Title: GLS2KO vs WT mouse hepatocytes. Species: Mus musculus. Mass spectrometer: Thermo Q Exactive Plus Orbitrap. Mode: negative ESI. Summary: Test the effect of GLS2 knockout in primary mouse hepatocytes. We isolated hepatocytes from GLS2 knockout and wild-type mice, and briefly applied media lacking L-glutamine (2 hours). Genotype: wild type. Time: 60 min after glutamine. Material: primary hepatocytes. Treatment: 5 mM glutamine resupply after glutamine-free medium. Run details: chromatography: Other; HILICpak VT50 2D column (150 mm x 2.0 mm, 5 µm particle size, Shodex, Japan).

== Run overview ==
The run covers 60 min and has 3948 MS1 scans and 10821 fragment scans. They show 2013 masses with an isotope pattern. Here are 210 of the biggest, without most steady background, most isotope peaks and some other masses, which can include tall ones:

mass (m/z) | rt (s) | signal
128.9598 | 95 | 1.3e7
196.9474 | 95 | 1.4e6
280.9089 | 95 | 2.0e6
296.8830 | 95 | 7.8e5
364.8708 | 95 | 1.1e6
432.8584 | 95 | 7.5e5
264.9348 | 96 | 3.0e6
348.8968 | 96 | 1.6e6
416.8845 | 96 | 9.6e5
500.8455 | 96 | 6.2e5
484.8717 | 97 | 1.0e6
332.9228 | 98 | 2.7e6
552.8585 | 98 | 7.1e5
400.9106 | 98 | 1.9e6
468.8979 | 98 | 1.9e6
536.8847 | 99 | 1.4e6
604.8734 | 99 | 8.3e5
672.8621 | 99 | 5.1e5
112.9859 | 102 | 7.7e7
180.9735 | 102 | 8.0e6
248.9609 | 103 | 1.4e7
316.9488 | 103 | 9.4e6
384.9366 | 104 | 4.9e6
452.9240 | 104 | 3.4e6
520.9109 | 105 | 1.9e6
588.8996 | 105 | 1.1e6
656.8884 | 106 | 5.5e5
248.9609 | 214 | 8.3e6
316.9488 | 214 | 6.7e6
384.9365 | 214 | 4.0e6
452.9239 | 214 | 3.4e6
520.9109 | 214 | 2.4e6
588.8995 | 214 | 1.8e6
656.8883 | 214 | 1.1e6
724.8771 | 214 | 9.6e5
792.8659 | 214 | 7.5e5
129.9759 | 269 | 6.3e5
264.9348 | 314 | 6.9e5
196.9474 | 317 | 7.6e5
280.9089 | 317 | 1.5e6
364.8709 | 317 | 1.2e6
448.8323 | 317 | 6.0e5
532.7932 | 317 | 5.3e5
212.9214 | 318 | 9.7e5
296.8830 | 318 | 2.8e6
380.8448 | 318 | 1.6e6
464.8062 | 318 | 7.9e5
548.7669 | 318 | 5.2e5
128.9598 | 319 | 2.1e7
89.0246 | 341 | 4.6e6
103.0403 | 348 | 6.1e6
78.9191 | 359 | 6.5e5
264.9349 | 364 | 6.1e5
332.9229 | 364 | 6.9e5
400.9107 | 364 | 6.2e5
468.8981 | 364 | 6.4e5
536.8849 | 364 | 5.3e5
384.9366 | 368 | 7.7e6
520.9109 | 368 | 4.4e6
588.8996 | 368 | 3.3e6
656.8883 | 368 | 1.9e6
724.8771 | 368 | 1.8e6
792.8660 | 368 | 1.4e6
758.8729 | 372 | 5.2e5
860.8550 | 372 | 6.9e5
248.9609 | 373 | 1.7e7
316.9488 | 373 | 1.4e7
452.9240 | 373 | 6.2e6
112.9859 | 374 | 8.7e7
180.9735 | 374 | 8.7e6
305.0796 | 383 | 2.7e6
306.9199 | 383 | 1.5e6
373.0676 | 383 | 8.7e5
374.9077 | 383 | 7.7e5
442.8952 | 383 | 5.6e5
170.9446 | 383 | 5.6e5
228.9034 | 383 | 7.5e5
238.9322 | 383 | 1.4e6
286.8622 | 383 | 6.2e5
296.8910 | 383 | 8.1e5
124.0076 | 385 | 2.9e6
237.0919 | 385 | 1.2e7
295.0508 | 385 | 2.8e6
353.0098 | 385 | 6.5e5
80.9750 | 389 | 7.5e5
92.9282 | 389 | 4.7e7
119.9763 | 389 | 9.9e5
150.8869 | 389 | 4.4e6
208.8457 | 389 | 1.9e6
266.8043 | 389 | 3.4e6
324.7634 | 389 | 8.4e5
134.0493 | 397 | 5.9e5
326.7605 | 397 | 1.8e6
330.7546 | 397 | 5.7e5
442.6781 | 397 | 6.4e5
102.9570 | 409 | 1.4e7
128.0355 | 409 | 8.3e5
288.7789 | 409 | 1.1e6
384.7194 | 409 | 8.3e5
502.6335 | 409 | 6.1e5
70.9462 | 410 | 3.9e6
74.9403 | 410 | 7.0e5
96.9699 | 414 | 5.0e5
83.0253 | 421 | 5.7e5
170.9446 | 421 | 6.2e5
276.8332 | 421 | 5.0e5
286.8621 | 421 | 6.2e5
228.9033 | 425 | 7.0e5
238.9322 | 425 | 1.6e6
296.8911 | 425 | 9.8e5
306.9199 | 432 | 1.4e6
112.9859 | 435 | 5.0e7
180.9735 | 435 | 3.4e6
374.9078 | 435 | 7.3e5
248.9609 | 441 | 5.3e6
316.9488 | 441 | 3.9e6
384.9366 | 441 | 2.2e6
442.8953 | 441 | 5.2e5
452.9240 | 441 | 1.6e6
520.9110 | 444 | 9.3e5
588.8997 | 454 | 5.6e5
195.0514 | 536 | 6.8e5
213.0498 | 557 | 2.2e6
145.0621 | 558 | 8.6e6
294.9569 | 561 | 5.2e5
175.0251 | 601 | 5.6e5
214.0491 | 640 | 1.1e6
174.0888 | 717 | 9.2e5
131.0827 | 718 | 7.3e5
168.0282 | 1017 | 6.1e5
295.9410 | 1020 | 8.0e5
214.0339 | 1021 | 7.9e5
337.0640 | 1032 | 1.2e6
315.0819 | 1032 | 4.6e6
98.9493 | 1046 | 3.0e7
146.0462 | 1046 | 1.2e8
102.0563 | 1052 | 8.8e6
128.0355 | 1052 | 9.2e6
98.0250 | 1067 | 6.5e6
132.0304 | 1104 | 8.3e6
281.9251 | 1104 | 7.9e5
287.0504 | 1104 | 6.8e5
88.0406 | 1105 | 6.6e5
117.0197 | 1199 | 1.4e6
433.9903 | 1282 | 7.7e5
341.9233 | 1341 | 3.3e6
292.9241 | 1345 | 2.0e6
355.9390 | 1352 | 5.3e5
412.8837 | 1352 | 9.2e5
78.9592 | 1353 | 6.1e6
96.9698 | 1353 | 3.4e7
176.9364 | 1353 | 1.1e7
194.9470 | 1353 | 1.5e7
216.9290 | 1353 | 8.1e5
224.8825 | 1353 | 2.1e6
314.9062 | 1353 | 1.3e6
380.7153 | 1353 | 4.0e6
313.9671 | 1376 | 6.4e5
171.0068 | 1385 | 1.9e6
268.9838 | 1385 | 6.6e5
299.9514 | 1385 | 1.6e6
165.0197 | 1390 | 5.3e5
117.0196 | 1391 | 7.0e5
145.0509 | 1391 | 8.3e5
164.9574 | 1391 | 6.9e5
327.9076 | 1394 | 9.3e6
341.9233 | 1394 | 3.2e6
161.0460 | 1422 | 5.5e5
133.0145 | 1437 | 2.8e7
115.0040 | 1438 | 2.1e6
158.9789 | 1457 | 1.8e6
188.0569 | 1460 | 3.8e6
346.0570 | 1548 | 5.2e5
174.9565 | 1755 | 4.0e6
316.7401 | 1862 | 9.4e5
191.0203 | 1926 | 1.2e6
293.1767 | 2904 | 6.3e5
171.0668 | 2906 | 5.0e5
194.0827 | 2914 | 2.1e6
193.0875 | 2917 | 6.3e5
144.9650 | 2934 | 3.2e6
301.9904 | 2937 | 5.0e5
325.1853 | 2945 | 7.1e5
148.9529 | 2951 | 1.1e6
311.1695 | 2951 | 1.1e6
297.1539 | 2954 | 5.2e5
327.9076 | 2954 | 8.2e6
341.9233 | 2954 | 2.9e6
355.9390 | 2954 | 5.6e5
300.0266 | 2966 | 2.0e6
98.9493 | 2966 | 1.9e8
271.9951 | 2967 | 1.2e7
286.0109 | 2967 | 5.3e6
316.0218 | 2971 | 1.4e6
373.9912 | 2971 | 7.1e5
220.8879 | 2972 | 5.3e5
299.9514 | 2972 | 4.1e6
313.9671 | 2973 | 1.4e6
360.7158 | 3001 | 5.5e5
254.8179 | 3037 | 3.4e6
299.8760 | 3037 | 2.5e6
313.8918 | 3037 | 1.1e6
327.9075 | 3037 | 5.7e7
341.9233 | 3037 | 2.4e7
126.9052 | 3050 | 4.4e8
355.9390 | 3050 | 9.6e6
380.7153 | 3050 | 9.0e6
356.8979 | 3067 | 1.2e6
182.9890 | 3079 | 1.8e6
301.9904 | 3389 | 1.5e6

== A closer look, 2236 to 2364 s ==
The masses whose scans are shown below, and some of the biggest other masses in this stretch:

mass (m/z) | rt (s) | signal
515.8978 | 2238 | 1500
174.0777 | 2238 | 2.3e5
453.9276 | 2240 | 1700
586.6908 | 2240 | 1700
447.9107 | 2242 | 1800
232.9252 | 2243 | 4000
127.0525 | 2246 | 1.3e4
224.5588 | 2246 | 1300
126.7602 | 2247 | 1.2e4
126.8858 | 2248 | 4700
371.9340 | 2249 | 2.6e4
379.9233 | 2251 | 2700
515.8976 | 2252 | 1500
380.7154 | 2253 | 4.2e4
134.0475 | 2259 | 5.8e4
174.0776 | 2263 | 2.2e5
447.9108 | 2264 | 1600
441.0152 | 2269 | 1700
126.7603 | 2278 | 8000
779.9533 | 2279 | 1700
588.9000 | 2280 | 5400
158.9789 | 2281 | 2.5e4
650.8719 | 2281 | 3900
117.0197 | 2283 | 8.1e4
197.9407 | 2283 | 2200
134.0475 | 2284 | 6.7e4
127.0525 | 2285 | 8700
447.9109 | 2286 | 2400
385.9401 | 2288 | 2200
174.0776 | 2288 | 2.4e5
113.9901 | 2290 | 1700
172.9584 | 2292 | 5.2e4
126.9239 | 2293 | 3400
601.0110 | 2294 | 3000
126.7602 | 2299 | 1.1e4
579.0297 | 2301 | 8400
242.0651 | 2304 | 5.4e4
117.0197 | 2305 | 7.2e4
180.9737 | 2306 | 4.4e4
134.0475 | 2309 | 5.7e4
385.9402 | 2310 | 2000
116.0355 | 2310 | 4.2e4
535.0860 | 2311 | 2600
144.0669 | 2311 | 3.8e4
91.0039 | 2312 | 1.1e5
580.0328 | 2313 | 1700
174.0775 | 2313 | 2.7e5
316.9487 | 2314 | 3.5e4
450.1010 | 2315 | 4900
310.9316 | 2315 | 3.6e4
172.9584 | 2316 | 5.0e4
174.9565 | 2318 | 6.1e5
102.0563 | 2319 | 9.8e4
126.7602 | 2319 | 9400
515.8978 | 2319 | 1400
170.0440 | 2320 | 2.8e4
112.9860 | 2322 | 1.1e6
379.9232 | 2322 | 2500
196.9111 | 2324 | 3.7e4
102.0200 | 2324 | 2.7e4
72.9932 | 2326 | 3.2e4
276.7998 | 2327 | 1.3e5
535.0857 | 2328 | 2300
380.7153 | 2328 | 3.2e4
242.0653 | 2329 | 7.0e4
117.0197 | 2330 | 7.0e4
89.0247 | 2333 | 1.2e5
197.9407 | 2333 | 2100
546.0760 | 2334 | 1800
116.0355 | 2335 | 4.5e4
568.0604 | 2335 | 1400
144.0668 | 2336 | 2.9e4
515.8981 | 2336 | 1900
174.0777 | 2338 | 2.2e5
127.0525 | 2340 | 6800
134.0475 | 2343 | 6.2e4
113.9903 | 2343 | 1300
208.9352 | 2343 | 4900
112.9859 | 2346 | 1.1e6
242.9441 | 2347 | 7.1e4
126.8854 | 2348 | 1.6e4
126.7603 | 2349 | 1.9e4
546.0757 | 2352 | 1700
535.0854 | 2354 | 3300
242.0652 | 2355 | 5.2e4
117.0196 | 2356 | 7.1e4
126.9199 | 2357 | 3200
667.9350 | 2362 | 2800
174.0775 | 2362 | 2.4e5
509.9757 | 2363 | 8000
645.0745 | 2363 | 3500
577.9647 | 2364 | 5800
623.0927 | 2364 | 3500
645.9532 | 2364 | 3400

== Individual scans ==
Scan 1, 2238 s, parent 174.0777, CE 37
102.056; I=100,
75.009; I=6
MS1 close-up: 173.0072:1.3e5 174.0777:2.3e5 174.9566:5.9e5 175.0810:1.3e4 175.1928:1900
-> Ion C7H12NO4-, likely [M-H]- of C7H13NO4; structure open.
Peak formulas, by exact mass: 75.009: C2H3O3- | 102.056: C4H8NO2-

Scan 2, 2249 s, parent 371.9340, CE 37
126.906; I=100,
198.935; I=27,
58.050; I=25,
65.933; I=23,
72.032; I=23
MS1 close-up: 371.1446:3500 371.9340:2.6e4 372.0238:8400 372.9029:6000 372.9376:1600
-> Reads as inorganic or metal-containing ion.

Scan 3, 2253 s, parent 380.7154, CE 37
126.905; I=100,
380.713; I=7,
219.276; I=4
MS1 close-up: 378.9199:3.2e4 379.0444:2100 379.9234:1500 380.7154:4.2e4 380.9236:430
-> Reads as inorganic or metal-containing ion.

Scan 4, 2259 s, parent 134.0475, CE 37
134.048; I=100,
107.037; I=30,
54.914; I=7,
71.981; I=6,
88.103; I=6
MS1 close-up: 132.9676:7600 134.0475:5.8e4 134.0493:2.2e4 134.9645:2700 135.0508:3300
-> Ion C5H4N5-, likely [M-H]- of C5H5N5; structure open.
Possible structures for C5H5N5 [M-H]- (probability): 0.48 Adenine, Nc1nc[nH]c2ncnc1-2 | 0.04 1H-Pyrazolo[3,4-d]pyrimidin-4-amine, Nc1ncnc2[nH]ncc12 | 0.48 not listed
Peak formulas, by exact mass: 107.037: C4H3N4- | 134.048: precursor

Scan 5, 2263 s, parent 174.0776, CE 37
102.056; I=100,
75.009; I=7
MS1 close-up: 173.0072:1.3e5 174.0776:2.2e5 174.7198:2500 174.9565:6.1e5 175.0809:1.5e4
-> Ion C7H12NO4-, likely [M-H]- of C7H13NO4; structure open. Likely class: Carboxylic acids and derivatives.
Peak formulas, by exact mass: 75.009: C2H3O3- | 102.056: C4H8NO2-

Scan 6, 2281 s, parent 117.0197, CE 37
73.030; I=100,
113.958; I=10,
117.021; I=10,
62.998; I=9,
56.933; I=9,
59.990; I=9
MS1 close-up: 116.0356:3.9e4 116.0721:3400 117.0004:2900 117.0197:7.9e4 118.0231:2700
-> Ion C4H5O4-, likely [M-H]- of C4H6O4; structure open.
Possible structures for C4H6O4 [M-H]- (probability): 0.36 Succinic acid, O=C(O)CCC(=O)O | 0.05 Methylmalonic acid, CC(C(=O)O)C(=O)O | 0.59 not listed
Peak formulas, by exact mass: 73.030: C3H5O2- | 117.021: precursor

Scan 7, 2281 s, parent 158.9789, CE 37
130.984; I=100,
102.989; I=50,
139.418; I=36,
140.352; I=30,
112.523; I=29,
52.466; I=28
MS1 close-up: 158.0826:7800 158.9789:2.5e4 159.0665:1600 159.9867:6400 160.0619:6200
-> Likely magnesium adduct ion: MgC3H3O6-.

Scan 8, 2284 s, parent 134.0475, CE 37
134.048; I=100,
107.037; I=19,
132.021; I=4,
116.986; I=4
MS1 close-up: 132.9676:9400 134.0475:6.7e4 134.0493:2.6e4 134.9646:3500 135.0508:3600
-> Ion C5H4N5-, likely [M-H]- of C5H5N5; structure open.
Possible structures for C5H5N5 [M-H]- (probability): 0.48 Adenine, Nc1nc[nH]c2ncnc1-2 | 0.03 1H-Pyrazolo[3,4-d]pyrimidin-4-amine, Nc1ncnc2[nH]ncc12 | 0.49 not listed
Peak formulas, by exact mass: 107.037: C4H3N4- | 134.048: precursor

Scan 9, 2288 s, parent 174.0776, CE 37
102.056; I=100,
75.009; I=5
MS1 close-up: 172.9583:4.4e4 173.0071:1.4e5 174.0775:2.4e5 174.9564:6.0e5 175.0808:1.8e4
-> Ion C7H12NO4-, likely [M-H]- of C7H13NO4; structure open. Likely class: Carboxylic acids and derivatives.
Peak formulas, by exact mass: 75.009: C2H3O3- | 102.056: C4H8NO2-

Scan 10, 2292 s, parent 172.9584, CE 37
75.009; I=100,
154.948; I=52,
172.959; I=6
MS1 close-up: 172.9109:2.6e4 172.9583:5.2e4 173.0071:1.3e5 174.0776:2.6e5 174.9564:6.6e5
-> Precursor loses H2O to 154.948. The spectrum may be mixed.

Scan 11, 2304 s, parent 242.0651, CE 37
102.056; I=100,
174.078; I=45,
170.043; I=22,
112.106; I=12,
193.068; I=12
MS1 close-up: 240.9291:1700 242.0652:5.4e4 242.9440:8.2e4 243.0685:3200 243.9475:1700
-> Ion C8H13NNaO6-, likely [M-H+HCOONa]- of C7H13NO4; structure open. Another ion of the same compound would help confirm this.
Peak formulas, by exact mass: 102.056: C4H8NO2- | 170.043: C5H9NNaO4- | 174.078: C7H12NO4-

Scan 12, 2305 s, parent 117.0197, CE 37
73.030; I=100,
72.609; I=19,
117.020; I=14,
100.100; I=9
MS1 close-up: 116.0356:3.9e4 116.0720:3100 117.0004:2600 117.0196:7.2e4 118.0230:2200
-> Ion C4H5O4-, likely [M-H]- of C4H6O4; structure open. This scan alone may not settle the call.
Possible structures for C4H6O4 [M-H]- (probability): 0.35 Succinic acid, O=C(O)CCC(=O)O | 0.09 2-(2-hydroxyoxiran-2-yl)acetic acid, O=C(O)CC1(O)CO1 | 0.05 Methylmalonic acid, CC(C(=O)O)C(=O)O | 0.05 CC(O)C(=O)C(=O)O | 0.46 not listed
Peak formulas, by exact mass: 73.030: C3H5O2- | 117.020: precursor

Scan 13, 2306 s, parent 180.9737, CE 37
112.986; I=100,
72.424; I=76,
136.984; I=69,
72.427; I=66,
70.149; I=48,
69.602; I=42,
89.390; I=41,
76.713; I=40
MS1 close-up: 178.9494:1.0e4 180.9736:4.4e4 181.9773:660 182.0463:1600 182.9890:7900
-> Best ion formula, uncertain: C3HF3NaO4-. Another ion of the same compound would help confirm this. Much of the strong signal is not assigned to this ion.

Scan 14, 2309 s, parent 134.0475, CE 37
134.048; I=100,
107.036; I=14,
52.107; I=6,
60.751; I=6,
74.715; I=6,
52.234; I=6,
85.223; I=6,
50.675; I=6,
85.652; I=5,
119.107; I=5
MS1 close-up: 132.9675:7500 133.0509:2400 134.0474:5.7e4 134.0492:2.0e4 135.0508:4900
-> The ion is C5H4N5-. This scan alone may not settle the call.

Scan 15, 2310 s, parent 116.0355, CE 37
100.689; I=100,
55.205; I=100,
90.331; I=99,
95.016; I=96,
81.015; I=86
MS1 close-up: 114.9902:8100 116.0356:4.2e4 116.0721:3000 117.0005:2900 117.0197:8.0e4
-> The ion is C4H6NO3-. This scan alone may not settle the call. Much of the strong signal is not assigned to this ion.

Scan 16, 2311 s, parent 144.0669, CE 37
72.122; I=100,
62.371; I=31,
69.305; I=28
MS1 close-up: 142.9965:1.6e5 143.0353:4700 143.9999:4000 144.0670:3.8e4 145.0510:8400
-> The ion is C6H10NO3-. This scan alone may not settle the call. Much of the strong signal is not assigned to this ion.

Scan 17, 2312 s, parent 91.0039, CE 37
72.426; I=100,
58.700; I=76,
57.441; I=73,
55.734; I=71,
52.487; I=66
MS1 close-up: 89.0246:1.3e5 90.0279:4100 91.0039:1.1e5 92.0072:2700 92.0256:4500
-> Best ion formula, uncertain: C2H3O4-. Another ion of the same compound would help confirm this. Much of the strong signal is not assigned to this ion.

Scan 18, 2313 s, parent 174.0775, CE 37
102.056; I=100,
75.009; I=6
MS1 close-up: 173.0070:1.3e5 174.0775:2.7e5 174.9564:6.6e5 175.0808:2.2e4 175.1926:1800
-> Ion C7H12NO4-, likely [M-H]- of C7H13NO4; structure open.
Peak formulas, by exact mass: 75.009: C2H3O3- | 102.056: C4H8NO2-

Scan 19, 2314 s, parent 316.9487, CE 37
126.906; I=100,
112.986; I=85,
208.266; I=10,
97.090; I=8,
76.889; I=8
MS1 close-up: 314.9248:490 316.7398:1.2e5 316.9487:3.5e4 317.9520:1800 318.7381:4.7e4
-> Reads as inorganic or metal-containing ion. The spectrum may be mixed.

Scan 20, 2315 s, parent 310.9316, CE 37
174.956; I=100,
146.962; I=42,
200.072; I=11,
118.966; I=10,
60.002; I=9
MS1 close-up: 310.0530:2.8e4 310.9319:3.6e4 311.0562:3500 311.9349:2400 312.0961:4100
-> Reads as inorganic or metal-containing ion. This scan alone may not settle the call.

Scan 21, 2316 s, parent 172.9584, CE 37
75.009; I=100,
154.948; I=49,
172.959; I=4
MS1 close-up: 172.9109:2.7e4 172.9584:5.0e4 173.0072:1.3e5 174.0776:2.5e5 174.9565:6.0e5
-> Best ion formula, uncertain: C2H5O5S2-. The spectrum may be mixed.
Peak formulas, by exact mass: 75.009: C2H3O3- | 154.948: C2H3O4S2- | 172.959: precursor

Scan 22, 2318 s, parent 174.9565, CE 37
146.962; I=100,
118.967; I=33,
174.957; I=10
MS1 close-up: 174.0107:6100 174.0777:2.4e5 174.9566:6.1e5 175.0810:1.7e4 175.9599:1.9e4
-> Reads as inorganic or metal-containing ion.

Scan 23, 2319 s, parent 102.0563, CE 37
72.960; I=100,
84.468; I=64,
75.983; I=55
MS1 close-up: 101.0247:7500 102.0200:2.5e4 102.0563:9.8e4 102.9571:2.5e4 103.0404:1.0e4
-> Best ion formula, uncertain: C4H8NO2-. This scan alone may not settle the call. Much of the strong signal is not assigned to this ion.

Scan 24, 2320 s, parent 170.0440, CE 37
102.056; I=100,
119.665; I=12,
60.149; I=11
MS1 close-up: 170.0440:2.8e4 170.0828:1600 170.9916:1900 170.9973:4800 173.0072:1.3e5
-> Best ion formula, uncertain: C5H9NNaO4-. Another ion of the same compound would help confirm this.
Peak formulas, by exact mass: 102.056: C4H8NO2-

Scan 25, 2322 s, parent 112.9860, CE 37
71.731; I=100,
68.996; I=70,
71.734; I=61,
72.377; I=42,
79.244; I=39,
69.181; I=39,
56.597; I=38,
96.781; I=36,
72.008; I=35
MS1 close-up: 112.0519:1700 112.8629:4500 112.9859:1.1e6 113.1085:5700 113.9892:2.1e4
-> The ion is C2F3O2-. This scan alone may not settle the call. Much of the strong signal is not assigned to this ion.

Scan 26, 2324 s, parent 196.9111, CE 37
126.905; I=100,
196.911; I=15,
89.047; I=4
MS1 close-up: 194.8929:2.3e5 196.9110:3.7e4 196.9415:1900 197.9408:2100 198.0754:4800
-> Reads as inorganic or metal-containing ion.

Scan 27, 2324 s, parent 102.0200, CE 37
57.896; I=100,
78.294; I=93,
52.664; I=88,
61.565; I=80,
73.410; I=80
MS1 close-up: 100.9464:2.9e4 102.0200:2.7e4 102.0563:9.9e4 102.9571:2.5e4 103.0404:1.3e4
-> Best ion formula, uncertain: C3H4NO3-. This scan alone may not settle the call. Much of the strong signal is not assigned to this ion. The spectrum may be mixed.

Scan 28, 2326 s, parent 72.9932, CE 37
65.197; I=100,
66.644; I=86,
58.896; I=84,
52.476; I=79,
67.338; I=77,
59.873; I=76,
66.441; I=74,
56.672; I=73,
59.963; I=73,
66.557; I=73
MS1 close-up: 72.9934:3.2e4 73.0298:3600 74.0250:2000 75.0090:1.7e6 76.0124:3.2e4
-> The ion is C2HO3-. Much of the strong signal is not assigned to this ion.

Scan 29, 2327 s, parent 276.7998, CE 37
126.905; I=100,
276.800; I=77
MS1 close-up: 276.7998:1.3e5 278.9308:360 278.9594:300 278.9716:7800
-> Reads as inorganic or metal-containing ion.

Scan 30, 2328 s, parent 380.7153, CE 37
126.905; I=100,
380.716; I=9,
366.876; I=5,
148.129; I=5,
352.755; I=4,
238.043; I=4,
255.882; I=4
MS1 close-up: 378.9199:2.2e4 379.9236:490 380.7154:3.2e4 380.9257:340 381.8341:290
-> Reads as inorganic or metal-containing ion.

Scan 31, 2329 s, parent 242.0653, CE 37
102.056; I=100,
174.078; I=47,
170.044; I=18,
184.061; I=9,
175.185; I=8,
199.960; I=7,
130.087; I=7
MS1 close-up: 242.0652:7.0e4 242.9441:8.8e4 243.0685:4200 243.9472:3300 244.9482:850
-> Ion C8H13NNaO6-, likely [M-H+HCOONa]- of C7H13NO4; structure open. Likely class: Carboxylic acids and derivatives. Another ion of the same compound would help confirm this.
Peak formulas, by exact mass: 102.056: C4H8NO2- | 130.087: C6H12NO2- | 170.044: C5H9NNaO4- | 174.078: C7H12NO4- | 184.061: C8H10NO4-

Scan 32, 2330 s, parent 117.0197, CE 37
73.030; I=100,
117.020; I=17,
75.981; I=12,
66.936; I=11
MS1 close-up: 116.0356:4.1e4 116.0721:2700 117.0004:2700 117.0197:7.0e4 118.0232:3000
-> Ion C4H5O4-, likely [M-H]- of C4H6O4; structure open.
Possible structures for C4H6O4 [M-H]- (probability): 0.39 Succinic acid, O=C(O)CCC(=O)O | 0.07 2-(2-hydroxyoxiran-2-yl)acetic acid, O=C(O)CC1(O)CO1 | 0.05 CC(O)C(=O)C(=O)O | 0.49 not listed
Peak formulas, by exact mass: 73.030: C3H5O2- | 117.020: precursor

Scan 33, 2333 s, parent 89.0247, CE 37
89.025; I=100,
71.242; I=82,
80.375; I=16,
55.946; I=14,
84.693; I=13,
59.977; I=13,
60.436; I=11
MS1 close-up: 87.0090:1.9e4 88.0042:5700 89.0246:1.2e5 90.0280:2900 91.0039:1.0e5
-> The ion is C3H5O3-. This scan alone may not settle the call. Much of the strong signal is not assigned to this ion.

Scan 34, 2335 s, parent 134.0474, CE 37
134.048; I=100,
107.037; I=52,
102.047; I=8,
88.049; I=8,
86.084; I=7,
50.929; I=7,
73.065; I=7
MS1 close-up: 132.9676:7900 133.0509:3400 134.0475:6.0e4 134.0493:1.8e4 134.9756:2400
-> [M-H]- of C5H5N5; best candidate, uncertain: Adenine, Nc1nc[nH]c2ncnc1-2.
Possible structures for C5H5N5 [M-H]- (probability): 0.61 Adenine, Nc1nc[nH]c2ncnc1-2 | 0.05 1H-Pyrazolo[3,4-d]pyrimidin-4-amine, Nc1ncnc2[nH]ncc12 | 0.34 not listed
Peak formulas, by exact mass: 107.037: C4H3N4- | 134.048: precursor

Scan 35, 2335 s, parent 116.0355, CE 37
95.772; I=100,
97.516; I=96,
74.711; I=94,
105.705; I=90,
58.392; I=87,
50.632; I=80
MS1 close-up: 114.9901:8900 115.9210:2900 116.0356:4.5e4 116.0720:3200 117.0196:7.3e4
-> Best ion formula, uncertain: C4H6NO3-. This scan alone may not settle the call. Much of the strong signal is not assigned to this ion.

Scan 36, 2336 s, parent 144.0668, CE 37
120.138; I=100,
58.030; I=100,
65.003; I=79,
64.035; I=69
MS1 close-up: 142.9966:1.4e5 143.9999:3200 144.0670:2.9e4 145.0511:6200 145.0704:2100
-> Ion C6H10NO3-, likely [M-H]- of C6H11NO3; structure open.
Possible structures for C6H11NO3 [M-H]- (probability): 0.36 4-acetamidobutanoate, CC(=O)NCCCC(=O)O | 0.64 not listed
Peak formulas, by exact mass: 58.030: C2H4NO- | 65.003: C4HO-

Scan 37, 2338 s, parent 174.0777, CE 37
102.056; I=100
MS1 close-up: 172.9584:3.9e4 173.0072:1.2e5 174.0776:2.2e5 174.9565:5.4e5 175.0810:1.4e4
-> Ion C7H12NO4-, likely [M-H]- of C7H13NO4; structure open.
Peak formulas, by exact mass: 102.056: C4H8NO2-

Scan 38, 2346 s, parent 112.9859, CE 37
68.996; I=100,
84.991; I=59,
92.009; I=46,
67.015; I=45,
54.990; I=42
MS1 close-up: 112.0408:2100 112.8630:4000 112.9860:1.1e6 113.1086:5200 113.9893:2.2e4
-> Ion C2F3O2-, likely [M-H]- of C2HF3O2; structure open.
Possible structures for C2HF3O2 [M-H]- (probability): 0.41 Trifluoroacetic acid, O=C(O)C(F)(F)F | 0.16 2,2-difluoro-2-hydroxyacetyl fluoride, O=C(F)C(O)(F)F | 0.03 fluoro 2,2-difluoroacetate, O=C(OF)C(F)F | 0.40 not listed
Peak formulas, by exact mass: 68.996: CF3- | 84.991: CF3O-

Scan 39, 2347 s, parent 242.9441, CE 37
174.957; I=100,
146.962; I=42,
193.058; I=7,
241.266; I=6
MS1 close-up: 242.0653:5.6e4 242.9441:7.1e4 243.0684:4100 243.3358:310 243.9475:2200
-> Reads as inorganic or metal-containing ion.

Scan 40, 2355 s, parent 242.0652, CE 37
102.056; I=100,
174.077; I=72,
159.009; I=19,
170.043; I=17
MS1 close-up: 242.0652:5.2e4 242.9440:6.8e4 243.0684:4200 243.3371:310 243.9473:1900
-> Ion C8H13NNaO6-, likely [M-H+HCOONa]- of C7H13NO4; structure open. Another ion of the same compound would help confirm this.
Peak formulas, by exact mass: 102.056: C4H8NO2- | 170.043: C5H9NNaO4- | 174.077: C7H12NO4-

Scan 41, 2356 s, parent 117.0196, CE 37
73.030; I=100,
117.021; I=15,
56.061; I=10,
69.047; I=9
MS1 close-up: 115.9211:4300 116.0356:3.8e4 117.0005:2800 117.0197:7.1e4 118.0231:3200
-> Ion C4H5O4-, likely [M-H]- of C4H6O4; structure open.
Possible structures for C4H6O4 [M-H]- (probability): 0.41 Succinic acid, O=C(O)CCC(=O)O | 0.05 Methylmalonic acid, CC(C(=O)O)C(=O)O | 0.05 CC(O)C(=O)C(=O)O | 0.49 not listed
Peak formulas, by exact mass: 73.030: C3H5O2- | 117.021: precursor

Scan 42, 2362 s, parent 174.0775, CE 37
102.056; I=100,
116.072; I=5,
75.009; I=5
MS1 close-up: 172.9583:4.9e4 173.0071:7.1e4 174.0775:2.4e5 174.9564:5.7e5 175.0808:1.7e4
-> Ion C7H12NO4-, likely [M-H]- of C7H13NO4; structure open. Likely class: Carboxylic acids and derivatives.
Peak formulas, by exact mass: 75.009: C2H3O3- | 102.056: C4H8NO2- | 116.072: C5H10NO2-

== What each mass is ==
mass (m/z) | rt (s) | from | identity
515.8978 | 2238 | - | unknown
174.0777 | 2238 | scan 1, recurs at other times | probably C7H13NO4 [M-H]- (perhaps background, or a peak's tail)
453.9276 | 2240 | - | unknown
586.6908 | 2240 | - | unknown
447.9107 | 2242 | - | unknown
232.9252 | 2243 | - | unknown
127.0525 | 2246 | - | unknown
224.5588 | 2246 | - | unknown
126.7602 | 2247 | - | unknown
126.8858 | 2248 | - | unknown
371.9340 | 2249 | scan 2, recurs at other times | probably an inorganic or metal-containing ion (perhaps background, or a peak's tail)
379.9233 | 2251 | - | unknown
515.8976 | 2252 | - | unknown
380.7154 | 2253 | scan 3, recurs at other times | probably an inorganic or metal-containing ion (perhaps background, or a peak's tail)
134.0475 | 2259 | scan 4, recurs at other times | probably C5H5N5 [M-H]- (perhaps background, or a peak's tail)
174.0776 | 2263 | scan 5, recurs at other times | probably C7H13NO4 [M-H]- (perhaps background, or a peak's tail)
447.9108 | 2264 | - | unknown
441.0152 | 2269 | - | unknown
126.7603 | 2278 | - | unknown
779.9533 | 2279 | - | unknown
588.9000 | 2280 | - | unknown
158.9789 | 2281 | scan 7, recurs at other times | probably a magnesium adduct ion (perhaps background, or a peak's tail)
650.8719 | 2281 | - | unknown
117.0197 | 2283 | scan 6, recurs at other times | probably C4H6O4 [M-H]- (perhaps background, or a peak's tail)
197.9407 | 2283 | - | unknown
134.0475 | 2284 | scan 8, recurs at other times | probably C5H5N5 [M-H]- (perhaps background, or a peak's tail)
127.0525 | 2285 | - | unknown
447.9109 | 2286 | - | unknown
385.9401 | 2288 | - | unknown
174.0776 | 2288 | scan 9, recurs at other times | probably C7H13NO4 [M-H]- (perhaps background, or a peak's tail)
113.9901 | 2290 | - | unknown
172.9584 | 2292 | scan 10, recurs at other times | unknown (perhaps background, or a peak's tail)
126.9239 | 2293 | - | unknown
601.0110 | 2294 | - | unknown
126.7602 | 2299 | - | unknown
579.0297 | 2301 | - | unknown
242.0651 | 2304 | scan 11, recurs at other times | probably C7H13NO4 [M-H+HCOONa]- (perhaps background, or a peak's tail)
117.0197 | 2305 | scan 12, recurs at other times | probably C4H6O4 [M-H]- (perhaps background, or a peak's tail)
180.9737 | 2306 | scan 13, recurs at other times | tentatively C3HF3NaO4- (the spectrum may be mixed) (perhaps background, or a peak's tail)
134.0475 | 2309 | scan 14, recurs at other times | probably C5H4N5- (perhaps background, or a peak's tail)
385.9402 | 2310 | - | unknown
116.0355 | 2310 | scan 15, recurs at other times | probably C4H6NO3- (the spectrum may be mixed) (perhaps background, or a peak's tail)
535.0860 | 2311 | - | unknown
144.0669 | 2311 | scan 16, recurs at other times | probably C6H10NO3- (the spectrum may be mixed) (perhaps background, or a peak's tail)
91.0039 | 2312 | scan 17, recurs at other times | tentatively C2H3O4- (the spectrum may be mixed) (perhaps background, or a peak's tail)
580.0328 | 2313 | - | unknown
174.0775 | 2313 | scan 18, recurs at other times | probably C7H13NO4 [M-H]- (perhaps background, or a peak's tail)
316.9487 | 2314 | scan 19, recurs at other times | probably an inorganic or metal-containing ion (perhaps background, or a peak's tail)
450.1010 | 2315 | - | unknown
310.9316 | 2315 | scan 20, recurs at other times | probably an inorganic or metal-containing ion (perhaps background, or a peak's tail)
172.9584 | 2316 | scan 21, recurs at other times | tentatively C2H5O5S2- (the spectrum may be mixed) (perhaps background, or a peak's tail)
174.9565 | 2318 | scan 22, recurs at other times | probably an inorganic or metal-containing ion (perhaps background, or a peak's tail)
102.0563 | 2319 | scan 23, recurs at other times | tentatively C4H8NO2- (the spectrum may be mixed) (perhaps background, or a peak's tail)
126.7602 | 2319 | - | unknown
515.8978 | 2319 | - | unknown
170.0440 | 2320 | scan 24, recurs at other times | tentatively C5H9NNaO4- (perhaps background, or a peak's tail)
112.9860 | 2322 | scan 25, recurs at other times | probably C2F3O2- (the spectrum may be mixed) (perhaps background, or a peak's tail)
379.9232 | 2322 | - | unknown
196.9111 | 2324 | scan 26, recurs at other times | probably an inorganic or metal-containing ion (perhaps background, or a peak's tail)
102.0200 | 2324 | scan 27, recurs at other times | tentatively C3H4NO3- (the spectrum may be mixed) (perhaps background, or a peak's tail)
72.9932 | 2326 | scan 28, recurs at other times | probably C2HO3- (the spectrum may be mixed) (perhaps background, or a peak's tail)
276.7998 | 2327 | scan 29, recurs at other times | probably an inorganic or metal-containing ion (perhaps background, or a peak's tail)
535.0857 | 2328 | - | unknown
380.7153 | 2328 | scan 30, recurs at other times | probably an inorganic or metal-containing ion (perhaps background, or a peak's tail)
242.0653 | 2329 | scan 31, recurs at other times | probably C7H13NO4 [M-H+HCOONa]- (perhaps background, or a peak's tail)
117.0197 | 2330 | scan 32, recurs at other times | probably C4H6O4 [M-H]- (perhaps background, or a peak's tail)
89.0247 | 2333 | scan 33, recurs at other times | probably C3H5O3- (the spectrum may be mixed) (perhaps background, or a peak's tail)
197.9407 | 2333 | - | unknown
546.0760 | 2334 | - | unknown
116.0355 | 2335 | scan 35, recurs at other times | tentatively C4H6NO3- (the spectrum may be mixed) (perhaps background, or a peak's tail)
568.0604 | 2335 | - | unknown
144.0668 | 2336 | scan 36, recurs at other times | probably C6H11NO3 [M-H]- (perhaps background, or a peak's tail)
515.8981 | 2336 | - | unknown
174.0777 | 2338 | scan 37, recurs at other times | probably C7H13NO4 [M-H]- (perhaps background, or a peak's tail)
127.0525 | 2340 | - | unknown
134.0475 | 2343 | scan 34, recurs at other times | tentatively Adenine, C5H5N5 [M-H]- (perhaps background, or a peak's tail)
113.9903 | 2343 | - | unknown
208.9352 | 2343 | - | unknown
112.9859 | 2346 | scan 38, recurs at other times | probably C2HF3O2 [M-H]- (perhaps background, or a peak's tail)
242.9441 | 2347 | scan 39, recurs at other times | probably an inorganic or metal-containing ion (perhaps background, or a peak's tail)
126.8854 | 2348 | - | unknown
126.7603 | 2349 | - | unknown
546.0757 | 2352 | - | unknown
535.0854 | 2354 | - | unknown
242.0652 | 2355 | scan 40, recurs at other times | probably C7H13NO4 [M-H+HCOONa]- (perhaps background, or a peak's tail)
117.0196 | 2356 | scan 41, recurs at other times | probably C4H6O4 [M-H]- (perhaps background, or a peak's tail)
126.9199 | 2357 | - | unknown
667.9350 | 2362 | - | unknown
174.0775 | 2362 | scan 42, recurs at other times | probably C7H13NO4 [M-H]- (perhaps background, or a peak's tail)
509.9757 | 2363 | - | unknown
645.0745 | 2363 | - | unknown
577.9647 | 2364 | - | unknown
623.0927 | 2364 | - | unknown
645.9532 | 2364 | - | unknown